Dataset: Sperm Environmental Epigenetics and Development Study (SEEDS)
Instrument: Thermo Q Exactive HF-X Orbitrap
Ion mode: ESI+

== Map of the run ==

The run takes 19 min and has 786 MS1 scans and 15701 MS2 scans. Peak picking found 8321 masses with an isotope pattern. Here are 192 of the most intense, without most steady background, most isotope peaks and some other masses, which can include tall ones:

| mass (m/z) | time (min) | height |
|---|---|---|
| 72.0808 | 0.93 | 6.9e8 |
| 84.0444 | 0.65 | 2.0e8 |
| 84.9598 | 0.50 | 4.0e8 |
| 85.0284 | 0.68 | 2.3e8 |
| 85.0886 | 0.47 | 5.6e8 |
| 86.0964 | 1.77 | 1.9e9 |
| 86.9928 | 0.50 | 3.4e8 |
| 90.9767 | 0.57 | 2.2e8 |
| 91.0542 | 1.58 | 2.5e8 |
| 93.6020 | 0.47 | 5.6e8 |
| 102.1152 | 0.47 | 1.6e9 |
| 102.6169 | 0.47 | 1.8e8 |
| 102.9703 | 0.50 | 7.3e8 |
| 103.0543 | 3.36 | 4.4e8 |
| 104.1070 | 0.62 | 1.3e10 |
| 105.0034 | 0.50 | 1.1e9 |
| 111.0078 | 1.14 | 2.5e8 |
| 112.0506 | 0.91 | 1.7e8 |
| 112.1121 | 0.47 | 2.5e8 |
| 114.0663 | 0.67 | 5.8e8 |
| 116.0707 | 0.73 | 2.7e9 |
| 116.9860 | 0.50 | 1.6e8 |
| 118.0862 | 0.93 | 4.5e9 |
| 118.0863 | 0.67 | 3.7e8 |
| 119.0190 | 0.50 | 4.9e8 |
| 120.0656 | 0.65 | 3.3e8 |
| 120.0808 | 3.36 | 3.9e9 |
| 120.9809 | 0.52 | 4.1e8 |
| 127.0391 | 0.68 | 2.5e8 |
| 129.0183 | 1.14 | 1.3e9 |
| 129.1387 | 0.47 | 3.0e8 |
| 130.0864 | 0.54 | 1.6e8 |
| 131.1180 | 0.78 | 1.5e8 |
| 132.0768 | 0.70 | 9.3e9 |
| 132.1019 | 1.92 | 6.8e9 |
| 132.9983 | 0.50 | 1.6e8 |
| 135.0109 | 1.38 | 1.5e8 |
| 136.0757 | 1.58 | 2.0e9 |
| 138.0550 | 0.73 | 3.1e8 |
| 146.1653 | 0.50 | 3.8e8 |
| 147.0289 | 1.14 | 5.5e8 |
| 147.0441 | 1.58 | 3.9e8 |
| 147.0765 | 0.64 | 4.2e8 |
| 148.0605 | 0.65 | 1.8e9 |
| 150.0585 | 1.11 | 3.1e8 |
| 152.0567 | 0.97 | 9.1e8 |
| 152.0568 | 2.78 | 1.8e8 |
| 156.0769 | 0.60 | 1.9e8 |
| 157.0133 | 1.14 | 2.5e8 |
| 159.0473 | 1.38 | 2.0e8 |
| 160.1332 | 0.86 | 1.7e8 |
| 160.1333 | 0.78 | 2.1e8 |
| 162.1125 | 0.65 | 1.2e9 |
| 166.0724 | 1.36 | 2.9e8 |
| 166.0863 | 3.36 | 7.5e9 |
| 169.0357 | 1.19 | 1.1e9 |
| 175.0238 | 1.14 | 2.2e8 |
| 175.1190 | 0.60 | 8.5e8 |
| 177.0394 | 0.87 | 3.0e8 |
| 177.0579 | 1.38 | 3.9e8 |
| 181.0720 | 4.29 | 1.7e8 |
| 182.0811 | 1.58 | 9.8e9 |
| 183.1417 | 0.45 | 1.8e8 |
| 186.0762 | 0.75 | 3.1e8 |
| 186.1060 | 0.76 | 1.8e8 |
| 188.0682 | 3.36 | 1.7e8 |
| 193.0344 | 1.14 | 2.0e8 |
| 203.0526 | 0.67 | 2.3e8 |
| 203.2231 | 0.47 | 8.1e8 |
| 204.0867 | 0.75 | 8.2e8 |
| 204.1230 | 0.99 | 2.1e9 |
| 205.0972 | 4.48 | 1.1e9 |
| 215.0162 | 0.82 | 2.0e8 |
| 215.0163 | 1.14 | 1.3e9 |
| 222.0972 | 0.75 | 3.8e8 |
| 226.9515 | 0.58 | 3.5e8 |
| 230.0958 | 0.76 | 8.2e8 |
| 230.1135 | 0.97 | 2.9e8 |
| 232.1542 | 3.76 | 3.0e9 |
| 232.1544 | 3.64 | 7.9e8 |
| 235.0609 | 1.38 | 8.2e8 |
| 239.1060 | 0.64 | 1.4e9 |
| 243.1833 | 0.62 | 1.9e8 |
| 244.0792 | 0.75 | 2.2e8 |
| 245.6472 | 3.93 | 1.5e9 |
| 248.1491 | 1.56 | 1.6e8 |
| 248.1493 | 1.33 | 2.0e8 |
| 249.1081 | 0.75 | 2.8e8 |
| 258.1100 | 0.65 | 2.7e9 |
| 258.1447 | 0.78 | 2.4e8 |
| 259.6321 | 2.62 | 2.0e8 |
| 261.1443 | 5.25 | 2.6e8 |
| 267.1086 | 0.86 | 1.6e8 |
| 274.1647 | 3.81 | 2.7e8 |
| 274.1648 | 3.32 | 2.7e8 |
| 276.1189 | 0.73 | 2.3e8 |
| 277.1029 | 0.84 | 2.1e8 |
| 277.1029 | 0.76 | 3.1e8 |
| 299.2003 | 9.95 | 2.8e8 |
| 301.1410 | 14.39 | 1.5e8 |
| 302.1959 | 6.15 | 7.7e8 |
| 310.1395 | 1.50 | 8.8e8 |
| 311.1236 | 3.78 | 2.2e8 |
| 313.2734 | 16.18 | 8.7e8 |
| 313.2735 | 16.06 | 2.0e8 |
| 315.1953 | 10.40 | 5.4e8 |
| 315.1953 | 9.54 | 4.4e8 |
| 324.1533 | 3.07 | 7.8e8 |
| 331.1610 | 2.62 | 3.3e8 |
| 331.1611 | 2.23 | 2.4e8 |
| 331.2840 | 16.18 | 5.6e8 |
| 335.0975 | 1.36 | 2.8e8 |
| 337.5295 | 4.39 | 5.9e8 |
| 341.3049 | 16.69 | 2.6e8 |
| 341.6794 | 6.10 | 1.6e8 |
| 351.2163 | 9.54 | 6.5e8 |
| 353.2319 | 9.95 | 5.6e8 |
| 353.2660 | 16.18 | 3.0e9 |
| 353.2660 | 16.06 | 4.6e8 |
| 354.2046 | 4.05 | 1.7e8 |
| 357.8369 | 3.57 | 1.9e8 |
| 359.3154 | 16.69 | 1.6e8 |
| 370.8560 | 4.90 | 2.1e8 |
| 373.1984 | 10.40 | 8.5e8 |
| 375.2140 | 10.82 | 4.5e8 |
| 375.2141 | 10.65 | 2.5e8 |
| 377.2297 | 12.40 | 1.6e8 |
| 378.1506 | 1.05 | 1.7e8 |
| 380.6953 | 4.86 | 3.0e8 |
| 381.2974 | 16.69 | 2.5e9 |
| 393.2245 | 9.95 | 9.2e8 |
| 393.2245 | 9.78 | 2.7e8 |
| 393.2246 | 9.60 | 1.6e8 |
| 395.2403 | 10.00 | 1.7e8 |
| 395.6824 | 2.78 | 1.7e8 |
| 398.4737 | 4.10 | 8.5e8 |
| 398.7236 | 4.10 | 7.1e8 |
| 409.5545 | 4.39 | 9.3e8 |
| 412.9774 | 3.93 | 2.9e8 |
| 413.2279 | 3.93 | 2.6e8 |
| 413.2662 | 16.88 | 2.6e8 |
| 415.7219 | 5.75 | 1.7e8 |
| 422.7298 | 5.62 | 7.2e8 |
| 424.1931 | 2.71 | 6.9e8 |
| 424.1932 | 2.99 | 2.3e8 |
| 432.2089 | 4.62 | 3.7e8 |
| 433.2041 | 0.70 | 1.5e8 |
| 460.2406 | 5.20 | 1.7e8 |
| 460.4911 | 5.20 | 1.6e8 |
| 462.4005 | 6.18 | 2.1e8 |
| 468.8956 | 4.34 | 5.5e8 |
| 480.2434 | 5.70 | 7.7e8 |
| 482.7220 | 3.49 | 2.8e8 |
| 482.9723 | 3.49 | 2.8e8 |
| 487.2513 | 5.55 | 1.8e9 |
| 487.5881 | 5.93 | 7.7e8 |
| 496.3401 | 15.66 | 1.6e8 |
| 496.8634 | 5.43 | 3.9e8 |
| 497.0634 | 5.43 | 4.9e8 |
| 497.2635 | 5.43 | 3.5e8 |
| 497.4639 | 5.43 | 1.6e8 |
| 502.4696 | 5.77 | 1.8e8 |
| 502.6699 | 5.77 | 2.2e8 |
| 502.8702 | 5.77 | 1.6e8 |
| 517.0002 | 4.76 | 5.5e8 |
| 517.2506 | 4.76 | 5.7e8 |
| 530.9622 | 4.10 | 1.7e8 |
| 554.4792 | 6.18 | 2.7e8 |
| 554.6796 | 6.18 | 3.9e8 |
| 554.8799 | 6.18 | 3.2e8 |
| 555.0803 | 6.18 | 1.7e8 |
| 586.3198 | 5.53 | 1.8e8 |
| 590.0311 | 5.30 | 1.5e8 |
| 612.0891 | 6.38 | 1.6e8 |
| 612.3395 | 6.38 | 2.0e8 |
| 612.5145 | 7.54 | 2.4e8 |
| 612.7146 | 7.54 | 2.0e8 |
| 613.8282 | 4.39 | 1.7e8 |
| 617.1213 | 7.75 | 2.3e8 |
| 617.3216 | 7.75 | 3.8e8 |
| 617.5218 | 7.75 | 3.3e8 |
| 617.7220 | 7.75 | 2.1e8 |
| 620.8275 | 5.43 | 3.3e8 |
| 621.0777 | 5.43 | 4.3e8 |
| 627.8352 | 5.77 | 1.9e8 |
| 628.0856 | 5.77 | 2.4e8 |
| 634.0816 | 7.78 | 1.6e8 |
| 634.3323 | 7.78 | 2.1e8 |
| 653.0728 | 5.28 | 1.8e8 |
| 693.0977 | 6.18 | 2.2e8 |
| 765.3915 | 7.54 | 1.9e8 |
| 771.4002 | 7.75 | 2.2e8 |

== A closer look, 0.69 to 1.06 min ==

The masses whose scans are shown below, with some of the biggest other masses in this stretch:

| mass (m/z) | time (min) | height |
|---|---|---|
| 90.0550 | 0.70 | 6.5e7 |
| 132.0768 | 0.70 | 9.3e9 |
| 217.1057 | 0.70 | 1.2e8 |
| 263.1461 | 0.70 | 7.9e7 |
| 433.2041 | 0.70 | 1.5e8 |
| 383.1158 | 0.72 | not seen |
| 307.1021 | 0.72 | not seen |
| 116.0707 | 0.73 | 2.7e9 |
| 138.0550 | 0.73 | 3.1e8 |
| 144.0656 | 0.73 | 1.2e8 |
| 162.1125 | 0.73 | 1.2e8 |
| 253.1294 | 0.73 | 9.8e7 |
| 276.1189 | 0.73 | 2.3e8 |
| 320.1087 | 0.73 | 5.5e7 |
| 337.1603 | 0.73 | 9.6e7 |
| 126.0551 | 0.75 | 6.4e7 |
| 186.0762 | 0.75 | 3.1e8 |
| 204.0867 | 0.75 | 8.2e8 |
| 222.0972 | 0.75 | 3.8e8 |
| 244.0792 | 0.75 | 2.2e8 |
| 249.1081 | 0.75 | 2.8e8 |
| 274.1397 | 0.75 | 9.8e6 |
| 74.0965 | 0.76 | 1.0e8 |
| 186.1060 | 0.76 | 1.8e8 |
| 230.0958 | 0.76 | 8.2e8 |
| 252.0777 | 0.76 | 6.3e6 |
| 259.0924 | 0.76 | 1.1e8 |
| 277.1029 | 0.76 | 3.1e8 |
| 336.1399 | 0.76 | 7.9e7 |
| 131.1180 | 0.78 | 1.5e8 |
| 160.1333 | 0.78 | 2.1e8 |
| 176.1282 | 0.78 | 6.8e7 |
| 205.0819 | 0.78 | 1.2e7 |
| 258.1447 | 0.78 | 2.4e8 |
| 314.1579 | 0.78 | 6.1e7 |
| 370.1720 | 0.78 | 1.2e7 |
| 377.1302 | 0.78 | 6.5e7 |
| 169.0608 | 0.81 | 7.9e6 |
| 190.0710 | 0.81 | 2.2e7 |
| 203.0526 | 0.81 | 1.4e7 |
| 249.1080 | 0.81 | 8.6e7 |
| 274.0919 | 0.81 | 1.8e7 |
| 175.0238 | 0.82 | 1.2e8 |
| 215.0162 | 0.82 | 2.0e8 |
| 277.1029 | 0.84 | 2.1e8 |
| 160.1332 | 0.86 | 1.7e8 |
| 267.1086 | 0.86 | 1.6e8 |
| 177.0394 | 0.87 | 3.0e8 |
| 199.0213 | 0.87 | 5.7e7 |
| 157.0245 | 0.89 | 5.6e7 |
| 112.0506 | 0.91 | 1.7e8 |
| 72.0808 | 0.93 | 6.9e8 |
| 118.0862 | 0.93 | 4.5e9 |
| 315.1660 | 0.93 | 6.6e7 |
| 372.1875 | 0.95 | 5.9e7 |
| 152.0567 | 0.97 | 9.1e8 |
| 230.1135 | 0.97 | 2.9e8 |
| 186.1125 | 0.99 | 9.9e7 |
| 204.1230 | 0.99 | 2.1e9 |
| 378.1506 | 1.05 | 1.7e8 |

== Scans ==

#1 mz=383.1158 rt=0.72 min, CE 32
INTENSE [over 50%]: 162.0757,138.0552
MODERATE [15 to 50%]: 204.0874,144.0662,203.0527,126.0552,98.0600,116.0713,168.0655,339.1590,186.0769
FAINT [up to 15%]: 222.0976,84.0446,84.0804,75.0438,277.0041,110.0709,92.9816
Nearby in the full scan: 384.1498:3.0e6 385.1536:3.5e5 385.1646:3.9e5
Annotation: Losses from the precursor: C6H12O6 to 203.0527. Low-mass fragments fit 144.0662 C6H10NO3+, 138.0552 C7H8NO2+, 126.0552 C6H8NO2+, 116.0713 C5H10NO2+, 98.0600 C5H8NO+.

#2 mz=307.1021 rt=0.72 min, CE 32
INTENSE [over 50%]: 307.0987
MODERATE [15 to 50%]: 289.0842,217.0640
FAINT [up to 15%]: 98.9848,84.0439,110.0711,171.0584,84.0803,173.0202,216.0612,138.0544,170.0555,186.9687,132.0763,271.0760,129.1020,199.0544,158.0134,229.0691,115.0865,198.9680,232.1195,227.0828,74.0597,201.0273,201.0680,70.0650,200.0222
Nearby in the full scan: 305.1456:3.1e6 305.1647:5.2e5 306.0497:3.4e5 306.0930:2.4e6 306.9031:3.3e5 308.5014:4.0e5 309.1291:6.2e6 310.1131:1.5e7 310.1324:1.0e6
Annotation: Low-mass fragments fit 129.1020 C6H13N2O+, 115.0865 C5H11N2O+, 110.0711 C5H8N3+, 84.0803 C5H10N+, 84.0439 C4H6NO+. Possible markers: 110.0711 (histidine immonium), 84.0803 (lysine or pipecolate immonium), 84.0439 (glutamate or glutamine fragment).

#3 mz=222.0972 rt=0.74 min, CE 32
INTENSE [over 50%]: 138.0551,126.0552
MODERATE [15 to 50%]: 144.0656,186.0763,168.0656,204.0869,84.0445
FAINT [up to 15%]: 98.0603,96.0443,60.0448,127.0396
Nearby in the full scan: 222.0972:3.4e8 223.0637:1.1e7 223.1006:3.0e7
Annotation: Fragment formulas: 138.0551 C7H8NO2+, 126.0552 C6H8NO2+. C8H15NO6, seen as [M+H]+. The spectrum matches N-acetylglucosamine, CC(O)=NC1C(O)OC(CO)C(O)C1O (MSI level 2). The isomer N-Acetyl-D-Mannosamine (CC(O)=NC(C=O)C(O)C(O)C(O)CO) fits about as well. Belongs to Organic oxygen compounds > Organooxygen compounds.

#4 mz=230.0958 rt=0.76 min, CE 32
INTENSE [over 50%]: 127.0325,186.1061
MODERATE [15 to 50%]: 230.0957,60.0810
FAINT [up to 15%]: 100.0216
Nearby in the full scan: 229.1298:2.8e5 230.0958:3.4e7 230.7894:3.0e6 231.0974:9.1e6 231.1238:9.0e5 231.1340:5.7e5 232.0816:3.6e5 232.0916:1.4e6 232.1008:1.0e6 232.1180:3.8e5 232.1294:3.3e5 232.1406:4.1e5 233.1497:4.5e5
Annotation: Fragment formulas: 186.1061 C8H16N3S+, 127.0325 C5H7N2S+. Ergothioneine, C9H15N3O2S, [M+H]+, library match (level 2). SMILES C[N+](C)(C)C(Cc1c[nH]c(=S)[nH]1)C(=O)[O-]. Class: Carboxylic acids and derivatives.

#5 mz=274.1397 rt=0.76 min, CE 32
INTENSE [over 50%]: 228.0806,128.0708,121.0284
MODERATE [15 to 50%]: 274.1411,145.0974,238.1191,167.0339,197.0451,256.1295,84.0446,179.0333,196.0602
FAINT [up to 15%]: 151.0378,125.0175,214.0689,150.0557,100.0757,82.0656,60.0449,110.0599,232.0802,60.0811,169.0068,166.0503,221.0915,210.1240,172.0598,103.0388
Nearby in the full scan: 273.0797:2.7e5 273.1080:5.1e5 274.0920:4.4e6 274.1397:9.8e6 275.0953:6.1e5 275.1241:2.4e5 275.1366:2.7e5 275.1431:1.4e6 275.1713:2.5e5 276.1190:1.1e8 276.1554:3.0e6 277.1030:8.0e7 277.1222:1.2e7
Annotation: Best ion formula, uncertain: C11H20N3O5+. Class: Carboxylic acids and derivatives.

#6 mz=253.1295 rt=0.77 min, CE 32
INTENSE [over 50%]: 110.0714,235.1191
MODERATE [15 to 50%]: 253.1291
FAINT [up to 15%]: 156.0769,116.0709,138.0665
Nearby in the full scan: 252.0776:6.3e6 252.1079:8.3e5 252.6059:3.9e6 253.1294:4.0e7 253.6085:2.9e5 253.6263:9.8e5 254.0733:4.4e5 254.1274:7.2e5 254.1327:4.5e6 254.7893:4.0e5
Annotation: [M+H]+ of C11H16N4O3; a weak lead is Histidylproline, NC(Cc1c[nH]cn1)C(=O)N1CCCC1C(=O)O or something close to it. Class: Carboxylic acids and derivatives.

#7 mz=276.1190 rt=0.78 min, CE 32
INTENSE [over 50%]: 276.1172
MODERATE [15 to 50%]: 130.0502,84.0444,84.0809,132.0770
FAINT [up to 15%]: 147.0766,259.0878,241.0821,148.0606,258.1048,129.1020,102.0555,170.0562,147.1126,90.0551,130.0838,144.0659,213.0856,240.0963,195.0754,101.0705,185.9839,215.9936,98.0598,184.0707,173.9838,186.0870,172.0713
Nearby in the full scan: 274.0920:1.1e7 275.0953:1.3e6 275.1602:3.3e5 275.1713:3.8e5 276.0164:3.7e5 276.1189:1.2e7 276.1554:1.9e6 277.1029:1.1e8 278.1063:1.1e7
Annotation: Losses from the precursor: H2O + NH3 to 241.0821, C5H7NO3 to 147.0766. Low-mass fragments fit 148.0606 C5H10NO4+, 147.0766 C5H11N2O3+, 130.0502 C5H8NO3+, 84.0809 C5H10N+, 84.0444 C4H6NO+. Possible markers: 84.0809 (lysine or pipecolate immonium), 84.0444 (glutamate or glutamine fragment).

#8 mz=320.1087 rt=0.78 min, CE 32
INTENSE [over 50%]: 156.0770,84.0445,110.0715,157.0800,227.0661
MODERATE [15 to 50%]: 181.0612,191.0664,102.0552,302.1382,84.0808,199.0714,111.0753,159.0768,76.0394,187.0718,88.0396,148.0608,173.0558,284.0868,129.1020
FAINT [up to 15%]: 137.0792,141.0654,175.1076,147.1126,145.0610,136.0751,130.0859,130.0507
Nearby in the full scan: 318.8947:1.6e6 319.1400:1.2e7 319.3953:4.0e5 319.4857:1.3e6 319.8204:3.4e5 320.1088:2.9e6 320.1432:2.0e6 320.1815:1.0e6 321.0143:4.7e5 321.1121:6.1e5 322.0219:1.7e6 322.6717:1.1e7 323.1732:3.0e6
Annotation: Peaks explained: 227.0661 C9H11N2O5+, 191.0664 C6H11N2O5+, 181.0612 C8H9N2O3+, 156.0770 C6H10N3O2+, 110.0715 C5H8N3+, 84.0445 C4H6NO+. [M+H]+ of C11H17N3O8; a weak lead is Glutamyl-aspartyl-glycine, NC(CCC(=O)O)C(=O)NC(CC(=O)O)C(=O)NCC(=O)O or something close to it. The spectrum may be mixed.
Candidates for C11H17N3O8 [M+H]+, with the chance of each:
  Glutamyl-aspartyl-glycine, NC(CCC(=O)O)C(=O)NC(CC(=O)O)C(=O)NCC(=O)O 0.38
  other 0.62

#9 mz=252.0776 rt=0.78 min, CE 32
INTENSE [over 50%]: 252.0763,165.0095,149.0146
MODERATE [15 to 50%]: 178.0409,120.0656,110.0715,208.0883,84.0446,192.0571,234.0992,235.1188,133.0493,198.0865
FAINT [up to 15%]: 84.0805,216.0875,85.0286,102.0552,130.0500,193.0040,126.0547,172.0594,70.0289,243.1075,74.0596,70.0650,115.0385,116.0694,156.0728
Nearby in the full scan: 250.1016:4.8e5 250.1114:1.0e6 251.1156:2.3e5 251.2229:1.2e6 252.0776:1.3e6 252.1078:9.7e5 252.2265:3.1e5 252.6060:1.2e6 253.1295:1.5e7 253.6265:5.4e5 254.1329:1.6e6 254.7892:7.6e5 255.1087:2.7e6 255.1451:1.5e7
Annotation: Comes out with scan 4, and the two masses fit one molecule, C9H15N3O2S, as [M+H]+ there and [M+Na]+ here. Without that clue: Ranked ion formulas (unconfirmed): C9H15N3NaO2S+, score 0.11. Losses from the precursor: CO2 to 208.0883. Low-mass fragments fit 126.0547 C6H8NO2+, 110.0715 C5H8N3+, 85.0286 C4H5O2+, 84.0805 C5H10N+, 84.0446 C4H6NO+. Possible markers: 110.0715 (histidine immonium), 84.0805 (lysine or pipecolate immonium), 84.0446 (glutamate or glutamine fragment). The spectrum may be mixed.

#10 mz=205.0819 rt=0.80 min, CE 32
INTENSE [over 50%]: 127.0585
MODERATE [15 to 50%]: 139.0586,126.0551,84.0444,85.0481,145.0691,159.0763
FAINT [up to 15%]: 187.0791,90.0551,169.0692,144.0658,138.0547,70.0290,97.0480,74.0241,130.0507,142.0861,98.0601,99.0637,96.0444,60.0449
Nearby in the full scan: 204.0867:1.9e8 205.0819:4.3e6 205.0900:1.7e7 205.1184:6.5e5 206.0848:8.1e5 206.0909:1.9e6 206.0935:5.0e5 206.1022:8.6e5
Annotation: Ion formula C7H13N2O5+; adduct and structure open. This scan alone may not settle the call. Much of the strong signal is not assigned to this ion. The spectrum may be mixed.

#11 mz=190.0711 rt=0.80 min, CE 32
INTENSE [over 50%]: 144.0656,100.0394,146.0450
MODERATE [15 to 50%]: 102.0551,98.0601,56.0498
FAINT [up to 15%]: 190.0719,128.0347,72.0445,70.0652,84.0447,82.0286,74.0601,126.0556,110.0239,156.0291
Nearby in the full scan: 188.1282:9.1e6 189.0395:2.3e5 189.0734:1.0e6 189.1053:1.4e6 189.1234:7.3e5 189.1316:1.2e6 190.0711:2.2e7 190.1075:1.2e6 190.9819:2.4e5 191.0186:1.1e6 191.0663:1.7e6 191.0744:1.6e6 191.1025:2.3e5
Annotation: Fragment formulas: 146.0450 C5H8NO4+, 144.0656 C6H10NO3+, 102.0551 C4H8NO2+, 100.0394 C4H6NO2+. C7H12NO5+; most likely C7H11NO5 as [M+H]+. No structure assigned. Class: Carboxylic acids and derivatives.

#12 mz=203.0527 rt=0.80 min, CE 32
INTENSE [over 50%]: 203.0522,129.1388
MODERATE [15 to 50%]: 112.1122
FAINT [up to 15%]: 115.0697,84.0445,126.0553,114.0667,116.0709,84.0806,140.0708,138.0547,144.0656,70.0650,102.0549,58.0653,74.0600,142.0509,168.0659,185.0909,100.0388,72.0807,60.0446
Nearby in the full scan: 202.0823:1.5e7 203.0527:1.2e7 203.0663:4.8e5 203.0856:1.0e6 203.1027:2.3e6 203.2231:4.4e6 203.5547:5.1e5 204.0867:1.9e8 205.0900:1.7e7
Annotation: Low-mass fragments fit 138.0547 C7H8NO2+, 126.0553 C6H8NO2+, 84.0445 C4H6NO+. Possible markers: 84.0445 (glutamate or glutamine fragment).

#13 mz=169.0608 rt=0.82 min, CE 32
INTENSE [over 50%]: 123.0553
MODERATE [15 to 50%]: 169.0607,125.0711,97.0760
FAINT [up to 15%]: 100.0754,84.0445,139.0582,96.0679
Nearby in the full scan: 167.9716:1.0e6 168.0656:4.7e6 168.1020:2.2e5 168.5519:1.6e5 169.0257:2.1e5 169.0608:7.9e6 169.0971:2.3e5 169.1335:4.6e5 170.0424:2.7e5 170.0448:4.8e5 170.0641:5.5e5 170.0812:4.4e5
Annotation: Fragment formulas: 125.0711 C6H9N2O+, 123.0553 C6H7N2O+, 97.0760 C5H9N2+, 84.0445 C4H6NO+. C7H9N2O3+; most likely C7H8N2O3 as [M+H]+. No structure assigned. Class: Azoles.
Candidates for C7H8N2O3 [M+H]+, with the chance of each:
  3-(1-methylimidazol-4-yl)-2-oxopropanoic acid, Cn1cnc(CC(=O)C(=O)O)c1 0.31
  other 0.69

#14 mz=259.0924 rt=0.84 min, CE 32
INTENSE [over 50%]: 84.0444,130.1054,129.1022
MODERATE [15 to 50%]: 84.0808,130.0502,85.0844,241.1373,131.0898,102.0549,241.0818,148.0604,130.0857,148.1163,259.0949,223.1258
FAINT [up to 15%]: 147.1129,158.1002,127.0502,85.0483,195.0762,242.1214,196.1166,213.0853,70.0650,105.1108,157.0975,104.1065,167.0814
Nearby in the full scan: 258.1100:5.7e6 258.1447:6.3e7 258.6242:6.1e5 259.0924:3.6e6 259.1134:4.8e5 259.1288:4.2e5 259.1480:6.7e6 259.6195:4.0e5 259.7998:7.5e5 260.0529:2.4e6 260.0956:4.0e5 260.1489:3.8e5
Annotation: Fragment formulas: 129.1022 C6H13N2O+, 84.0444 C4H6NO+. C10H15N2O6+; most likely C10H14N2O6 as [M+H]+. No structure assigned. The spectrum may be mixed.

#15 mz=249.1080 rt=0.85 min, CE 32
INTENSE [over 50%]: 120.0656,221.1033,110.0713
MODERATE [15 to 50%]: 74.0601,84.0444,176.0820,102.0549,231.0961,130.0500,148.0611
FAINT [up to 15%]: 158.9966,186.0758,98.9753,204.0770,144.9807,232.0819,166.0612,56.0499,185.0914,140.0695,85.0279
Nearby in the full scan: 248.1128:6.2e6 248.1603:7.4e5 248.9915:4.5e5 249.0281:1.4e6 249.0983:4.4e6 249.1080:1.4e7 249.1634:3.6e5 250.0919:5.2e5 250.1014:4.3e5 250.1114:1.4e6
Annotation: Losses from the precursor: NH3 to 232.0819, C5H7NO3 to 120.0656. Low-mass fragments fit 120.0656 C4H10NO3+, 110.0713 C5H8N3+, 102.0549 C4H8NO2+, 84.0444 C4H6NO+, 74.0601 C3H8NO+. Possible markers: 110.0713 (histidine immonium), 84.0444 (glutamate or glutamine fragment).

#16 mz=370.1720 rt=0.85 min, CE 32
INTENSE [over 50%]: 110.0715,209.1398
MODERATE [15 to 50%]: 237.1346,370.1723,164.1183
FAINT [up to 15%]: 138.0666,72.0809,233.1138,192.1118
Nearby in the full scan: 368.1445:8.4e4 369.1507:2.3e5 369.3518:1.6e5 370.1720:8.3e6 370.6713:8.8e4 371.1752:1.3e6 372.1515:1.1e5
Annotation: Assigned product ions: 237.1346 C11H17N4O2+, 209.1398 C10H17N4O+, 164.1183 C9H14N3+, 138.0666 C6H8N3O+, 110.0715 C5H8N3+, 72.0809 C4H10N+. [M+H]+ of C15H23N5O6; a weak lead is CC(C)C(NC(=O)C(N)Cc1cnc[nH]1)C(=O)NC(CC(=O)O)C(=O)O or something close to it. Class: Polypeptides.

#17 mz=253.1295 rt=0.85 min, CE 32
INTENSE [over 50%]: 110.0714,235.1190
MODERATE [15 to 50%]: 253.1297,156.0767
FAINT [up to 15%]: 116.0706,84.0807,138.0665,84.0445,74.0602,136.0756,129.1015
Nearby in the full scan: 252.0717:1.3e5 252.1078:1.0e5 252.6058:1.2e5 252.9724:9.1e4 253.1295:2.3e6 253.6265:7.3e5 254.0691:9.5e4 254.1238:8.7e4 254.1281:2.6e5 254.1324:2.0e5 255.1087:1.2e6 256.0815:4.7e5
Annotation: Peaks explained: 235.1190 C11H15N4O2+, 156.0767 C6H10N3O2+, 138.0665 C6H8N3O+, 116.0706 C5H10NO2+, 110.0714 C5H8N3+, 84.0807 C5H10N+. [M+H]+ of C11H16N4O3; a weak lead is Histidylproline, NC(Cc1c[nH]cn1)C(=O)N1CCCC1C(=O)O or something close to it. Class: Carboxylic acids and derivatives.

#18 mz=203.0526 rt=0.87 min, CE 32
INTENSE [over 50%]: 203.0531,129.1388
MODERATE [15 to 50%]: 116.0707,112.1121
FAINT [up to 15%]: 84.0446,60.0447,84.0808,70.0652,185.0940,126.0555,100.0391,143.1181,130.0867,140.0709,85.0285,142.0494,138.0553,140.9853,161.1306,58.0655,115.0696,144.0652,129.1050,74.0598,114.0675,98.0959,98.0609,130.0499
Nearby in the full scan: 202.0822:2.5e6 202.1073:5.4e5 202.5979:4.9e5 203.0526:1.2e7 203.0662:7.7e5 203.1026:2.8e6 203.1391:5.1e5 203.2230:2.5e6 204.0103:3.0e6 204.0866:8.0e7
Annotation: Low-mass fragments fit 138.0553 C7H8NO2+, 126.0555 C6H8NO2+, 100.0391 C4H6NO2+, 84.0446 C4H6NO+, 60.0447 C2H6NO+. Possible markers: 84.0446 (glutamate or glutamine fragment).

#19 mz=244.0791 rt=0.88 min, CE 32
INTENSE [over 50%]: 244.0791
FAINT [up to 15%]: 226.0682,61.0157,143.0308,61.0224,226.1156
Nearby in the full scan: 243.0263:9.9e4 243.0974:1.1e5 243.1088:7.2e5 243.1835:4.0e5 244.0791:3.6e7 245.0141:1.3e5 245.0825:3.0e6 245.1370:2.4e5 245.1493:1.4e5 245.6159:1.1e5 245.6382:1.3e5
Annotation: Appears at about the same time as scan 3, and the two masses fit one molecule, C8H15NO6, as [M+H]+ there and [M+Na]+ here. Without that clue: Fragment formulas: 226.0682 C8H13NNaO5+, 143.0308 C4H8NaO4+. Tentatively N-Acetyl-D-Mannosamine, CC(=O)NC(C=O)C(O)C(O)C(O)CO (C8H15NO6, [M+Na]+). Class: Organooxygen compounds.
Candidates for C8H15NO6 [M+Na]+, with the chance of each:
  N-Acetyl-D-Mannosamine, CC(=O)NC(C=O)C(O)C(O)C(O)CO 0.68
  N-acetylglucosamine, CC(=O)NC1C(O)OC(CO)C(O)C1O 0.07
  other 0.25

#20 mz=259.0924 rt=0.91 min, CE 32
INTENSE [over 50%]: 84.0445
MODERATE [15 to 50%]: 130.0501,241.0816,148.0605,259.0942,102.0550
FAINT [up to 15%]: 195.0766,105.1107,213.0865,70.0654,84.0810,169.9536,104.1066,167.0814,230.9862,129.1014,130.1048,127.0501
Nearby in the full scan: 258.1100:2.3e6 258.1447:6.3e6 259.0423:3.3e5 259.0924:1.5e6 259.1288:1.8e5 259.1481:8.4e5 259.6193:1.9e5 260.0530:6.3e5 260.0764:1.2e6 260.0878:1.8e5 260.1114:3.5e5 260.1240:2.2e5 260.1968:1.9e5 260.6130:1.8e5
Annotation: Fragments: 241.0816 C10H13N2O5+, 130.0501 C5H8NO3+, 84.0445 C4H6NO+. [M+H-H2O]+ of C10H16N2O7; a weak lead is Glu-glu, NC(CCC(=O)O)C(=O)NC(CCC(=O)O)C(=O)O or something close to it. Class: Carboxylic acids and derivatives. The spectrum may be mixed.
Candidates, with the chance of each:
  Glu-glu, NC(CCC(=O)O)C(=O)NC(CCC(=O)O)C(=O)O as [M+H-H2O]+ 0.33
  PyroGlu-Glu, O=C(O)CCC(NC(=O)C1CCC(=O)N1)C(=O)O as [M+H]+ 0.17
  .gamma.-Glutamyl-L-glutamic Acid, NC(CCC(=O)NC(CCC(=O)O)C(=O)O)C(=O)O as [M+H-H2O]+ 0.08
  other 0.42

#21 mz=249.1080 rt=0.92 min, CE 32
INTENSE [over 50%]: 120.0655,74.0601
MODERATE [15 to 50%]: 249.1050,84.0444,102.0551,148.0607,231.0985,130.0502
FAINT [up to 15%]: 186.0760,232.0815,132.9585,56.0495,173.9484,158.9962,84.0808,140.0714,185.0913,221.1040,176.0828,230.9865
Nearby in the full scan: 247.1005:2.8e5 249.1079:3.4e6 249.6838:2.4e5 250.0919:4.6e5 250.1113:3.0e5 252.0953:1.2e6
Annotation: Assigned product ions: 120.0655 C4H10NO3+, 84.0444 C4H6NO+, 74.0601 C3H8NO+. [M+H]+ of C9H16N2O6, probably gamma-glutamylthreonine, CC(O)C(NC(=O)CCC(N)C(=O)O)C(=O)O. Class: Carboxylic acids and derivatives.
Candidates for C9H16N2O6 [M+H]+, with the chance of each:
  gamma-glutamylthreonine, CC(O)C(NC(=O)CCC(N)C(=O)O)C(=O)O 0.76
  other 0.24

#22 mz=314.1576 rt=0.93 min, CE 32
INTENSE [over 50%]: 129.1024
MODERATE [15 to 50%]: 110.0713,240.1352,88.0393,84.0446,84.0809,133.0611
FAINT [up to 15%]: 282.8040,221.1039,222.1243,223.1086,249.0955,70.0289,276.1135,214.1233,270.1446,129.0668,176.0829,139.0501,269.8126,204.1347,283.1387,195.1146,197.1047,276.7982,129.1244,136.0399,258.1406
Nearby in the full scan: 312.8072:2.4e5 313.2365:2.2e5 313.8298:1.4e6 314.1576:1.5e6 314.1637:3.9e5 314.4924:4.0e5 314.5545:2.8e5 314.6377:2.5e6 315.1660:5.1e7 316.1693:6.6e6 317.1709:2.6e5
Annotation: Low-mass fragments fit 129.1024 C6H13N2O+, 110.0713 C5H8N3+, 88.0393 C3H6NO2+, 84.0809 C5H10N+, 84.0446 C4H6NO+. Possible markers: 110.0713 (histidine immonium), 84.0809 (lysine or pipecolate immonium), 84.0446 (glutamate or glutamine fragment). The spectrum may be mixed.

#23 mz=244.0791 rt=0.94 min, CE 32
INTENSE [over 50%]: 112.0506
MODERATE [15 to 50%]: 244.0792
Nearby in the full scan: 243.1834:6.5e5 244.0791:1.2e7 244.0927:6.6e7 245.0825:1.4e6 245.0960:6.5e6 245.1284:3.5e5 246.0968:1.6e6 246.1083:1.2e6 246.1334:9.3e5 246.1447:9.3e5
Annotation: This mass peaks at the same time as that of scan 3, and together they fit one molecule, C8H15NO6, as [M+H]+ there and [M+Na]+ here. So this ion is probably C8H15NNaO6+.

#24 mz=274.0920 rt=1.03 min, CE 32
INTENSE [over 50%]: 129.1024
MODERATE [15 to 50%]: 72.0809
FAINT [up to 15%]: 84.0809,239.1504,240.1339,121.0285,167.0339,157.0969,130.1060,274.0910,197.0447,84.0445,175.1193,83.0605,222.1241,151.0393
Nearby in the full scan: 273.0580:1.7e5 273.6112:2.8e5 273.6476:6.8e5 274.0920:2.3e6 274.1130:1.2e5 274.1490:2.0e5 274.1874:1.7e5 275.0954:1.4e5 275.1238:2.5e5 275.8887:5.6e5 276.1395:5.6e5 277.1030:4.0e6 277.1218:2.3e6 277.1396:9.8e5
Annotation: Ion formula C11H16NO7+; adduct and structure open. This scan alone may not settle the call. Much of the strong signal is not assigned to this ion.

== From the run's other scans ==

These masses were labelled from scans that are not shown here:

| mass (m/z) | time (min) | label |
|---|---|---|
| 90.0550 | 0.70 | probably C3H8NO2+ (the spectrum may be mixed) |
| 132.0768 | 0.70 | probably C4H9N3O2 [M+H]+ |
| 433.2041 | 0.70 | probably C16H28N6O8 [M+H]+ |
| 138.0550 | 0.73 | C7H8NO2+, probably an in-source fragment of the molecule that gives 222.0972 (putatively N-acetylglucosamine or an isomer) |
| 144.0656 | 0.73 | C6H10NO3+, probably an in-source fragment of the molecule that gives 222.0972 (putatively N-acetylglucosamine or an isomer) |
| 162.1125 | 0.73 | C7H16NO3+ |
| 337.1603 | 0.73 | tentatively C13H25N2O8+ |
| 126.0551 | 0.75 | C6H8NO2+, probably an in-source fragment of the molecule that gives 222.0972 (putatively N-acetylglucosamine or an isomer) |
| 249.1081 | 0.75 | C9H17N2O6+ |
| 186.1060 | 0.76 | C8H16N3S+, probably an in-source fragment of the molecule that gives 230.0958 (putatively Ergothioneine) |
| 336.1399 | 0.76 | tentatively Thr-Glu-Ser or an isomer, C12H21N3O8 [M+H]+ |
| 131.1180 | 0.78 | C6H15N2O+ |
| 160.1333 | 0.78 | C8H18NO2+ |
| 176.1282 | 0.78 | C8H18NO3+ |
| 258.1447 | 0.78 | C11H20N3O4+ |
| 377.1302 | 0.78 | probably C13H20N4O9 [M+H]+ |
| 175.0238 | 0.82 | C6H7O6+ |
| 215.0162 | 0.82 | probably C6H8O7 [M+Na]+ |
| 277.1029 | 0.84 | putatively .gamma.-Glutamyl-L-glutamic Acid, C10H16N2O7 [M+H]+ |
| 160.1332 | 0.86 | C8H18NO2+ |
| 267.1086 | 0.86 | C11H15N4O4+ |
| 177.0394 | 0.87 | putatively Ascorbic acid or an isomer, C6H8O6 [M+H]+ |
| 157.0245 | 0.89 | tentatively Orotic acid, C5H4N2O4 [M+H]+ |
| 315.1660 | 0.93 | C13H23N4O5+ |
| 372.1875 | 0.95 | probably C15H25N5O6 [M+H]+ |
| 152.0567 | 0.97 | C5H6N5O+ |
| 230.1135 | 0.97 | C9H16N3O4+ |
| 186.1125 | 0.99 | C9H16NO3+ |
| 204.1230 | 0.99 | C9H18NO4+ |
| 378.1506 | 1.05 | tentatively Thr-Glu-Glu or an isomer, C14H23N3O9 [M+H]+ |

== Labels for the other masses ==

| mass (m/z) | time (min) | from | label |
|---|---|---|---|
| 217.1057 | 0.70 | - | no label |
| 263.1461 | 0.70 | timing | probably [2M+H]+ of the molecule that gives 132.0768 (C4H9N3O2) |
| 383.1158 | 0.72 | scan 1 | no label |
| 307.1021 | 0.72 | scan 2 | no label |
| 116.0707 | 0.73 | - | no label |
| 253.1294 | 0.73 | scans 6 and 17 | tentatively Histidylproline or an isomer, C11H16N4O3 [M+H]+ |
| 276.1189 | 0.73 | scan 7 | no label |
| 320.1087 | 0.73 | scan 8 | tentatively Glutamyl-aspartyl-glycine or an isomer, C11H17N3O8 [M+H]+ (the spectrum may be mixed) |
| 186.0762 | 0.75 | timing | probably [M+H-2H2O]+ of the molecule that gives 222.0972 (putatively N-acetylglucosamine or an isomer) |
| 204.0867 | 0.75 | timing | probably [M+H-H2O]+ of the molecule that gives 222.0972 (putatively N-acetylglucosamine or an isomer) |
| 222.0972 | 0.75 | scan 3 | putatively N-acetylglucosamine or an isomer, C8H15NO6 [M+H]+ |
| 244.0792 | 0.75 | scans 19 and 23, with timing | tentatively N-Acetyl-D-Mannosamine, C8H15NO6 [M+Na]+, though it may just be [M+Na]+ of the molecule that gives 222.0972 (putatively N-acetylglucosamine or an isomer) |
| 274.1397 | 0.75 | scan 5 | tentatively C11H20N3O5+ |
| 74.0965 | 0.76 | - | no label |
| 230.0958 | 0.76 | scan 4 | putatively Ergothioneine, C9H15N3O2S [M+H]+ |
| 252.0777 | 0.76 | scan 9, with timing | probably [M+Na]+ of the molecule that gives 230.0958 (putatively Ergothioneine) |
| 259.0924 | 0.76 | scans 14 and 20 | tentatively Glu-glu or an isomer, C10H16N2O7 [M+H-H2O]+ (the spectrum may be mixed) |
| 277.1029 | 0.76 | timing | probably [M+H]+ of the molecule that gives 259.0924 (tentatively Glu-glu or an isomer) |
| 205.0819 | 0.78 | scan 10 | probably C7H13N2O5+ (the spectrum may be mixed) |
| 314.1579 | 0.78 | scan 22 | no label |
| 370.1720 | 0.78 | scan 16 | tentatively CC(C)C(NC(=O)C(N)Cc1cnc[nH]1)C(=O)NC(CC(=O)O)C(=O)O or an isomer, C15H23N5O6 [M+H]+ |
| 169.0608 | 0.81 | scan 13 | probably C7H8N2O3 [M+H]+ |
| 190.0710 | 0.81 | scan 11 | probably C7H11NO5 [M+H]+ |
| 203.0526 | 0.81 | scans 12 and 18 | no label |
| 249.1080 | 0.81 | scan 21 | likely gamma-glutamylthreonine, C9H16N2O6 [M+H]+ |
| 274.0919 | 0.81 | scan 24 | probably C11H16NO7+ (the spectrum may be mixed) |
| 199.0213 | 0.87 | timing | probably [M+Na]+ of the molecule that gives 177.0394 (putatively Ascorbic acid or an isomer) |
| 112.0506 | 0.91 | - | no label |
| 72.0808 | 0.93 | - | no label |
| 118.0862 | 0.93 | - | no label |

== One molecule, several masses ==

- At 0.70 min, 2 masses probably come from one molecule, C4H9N3O2: 132.0768 [M+H]+ and 263.1461 [2M+H]+.
- At 0.75 min, 6 masses probably come from one molecule, putatively N-acetylglucosamine or an isomer (C8H15NO6): 222.0972 [M+H]+, 204.0867 [M+H-H2O]+, 186.0762 [M+H-2H2O]+, 126.0551 fragment, 138.0550 fragment and 144.0656 fragment.
- At 0.76 min, 3 masses probably come from one molecule, putatively Ergothioneine (C9H15N3O2S): 230.0958 [M+H]+, 252.0777 [M+Na]+ and 186.1060 fragment.
- At 0.76 min, 2 masses probably come from one molecule, tentatively Glu-glu or an isomer (C10H16N2O7): 259.0924 [M+H-H2O]+ and 277.1029 [M+H]+.
- At 0.87 min, 2 masses probably come from one molecule, putatively Ascorbic acid or an isomer (C6H8O6): 177.0394 [M+H]+ and 199.0213 [M+Na]+.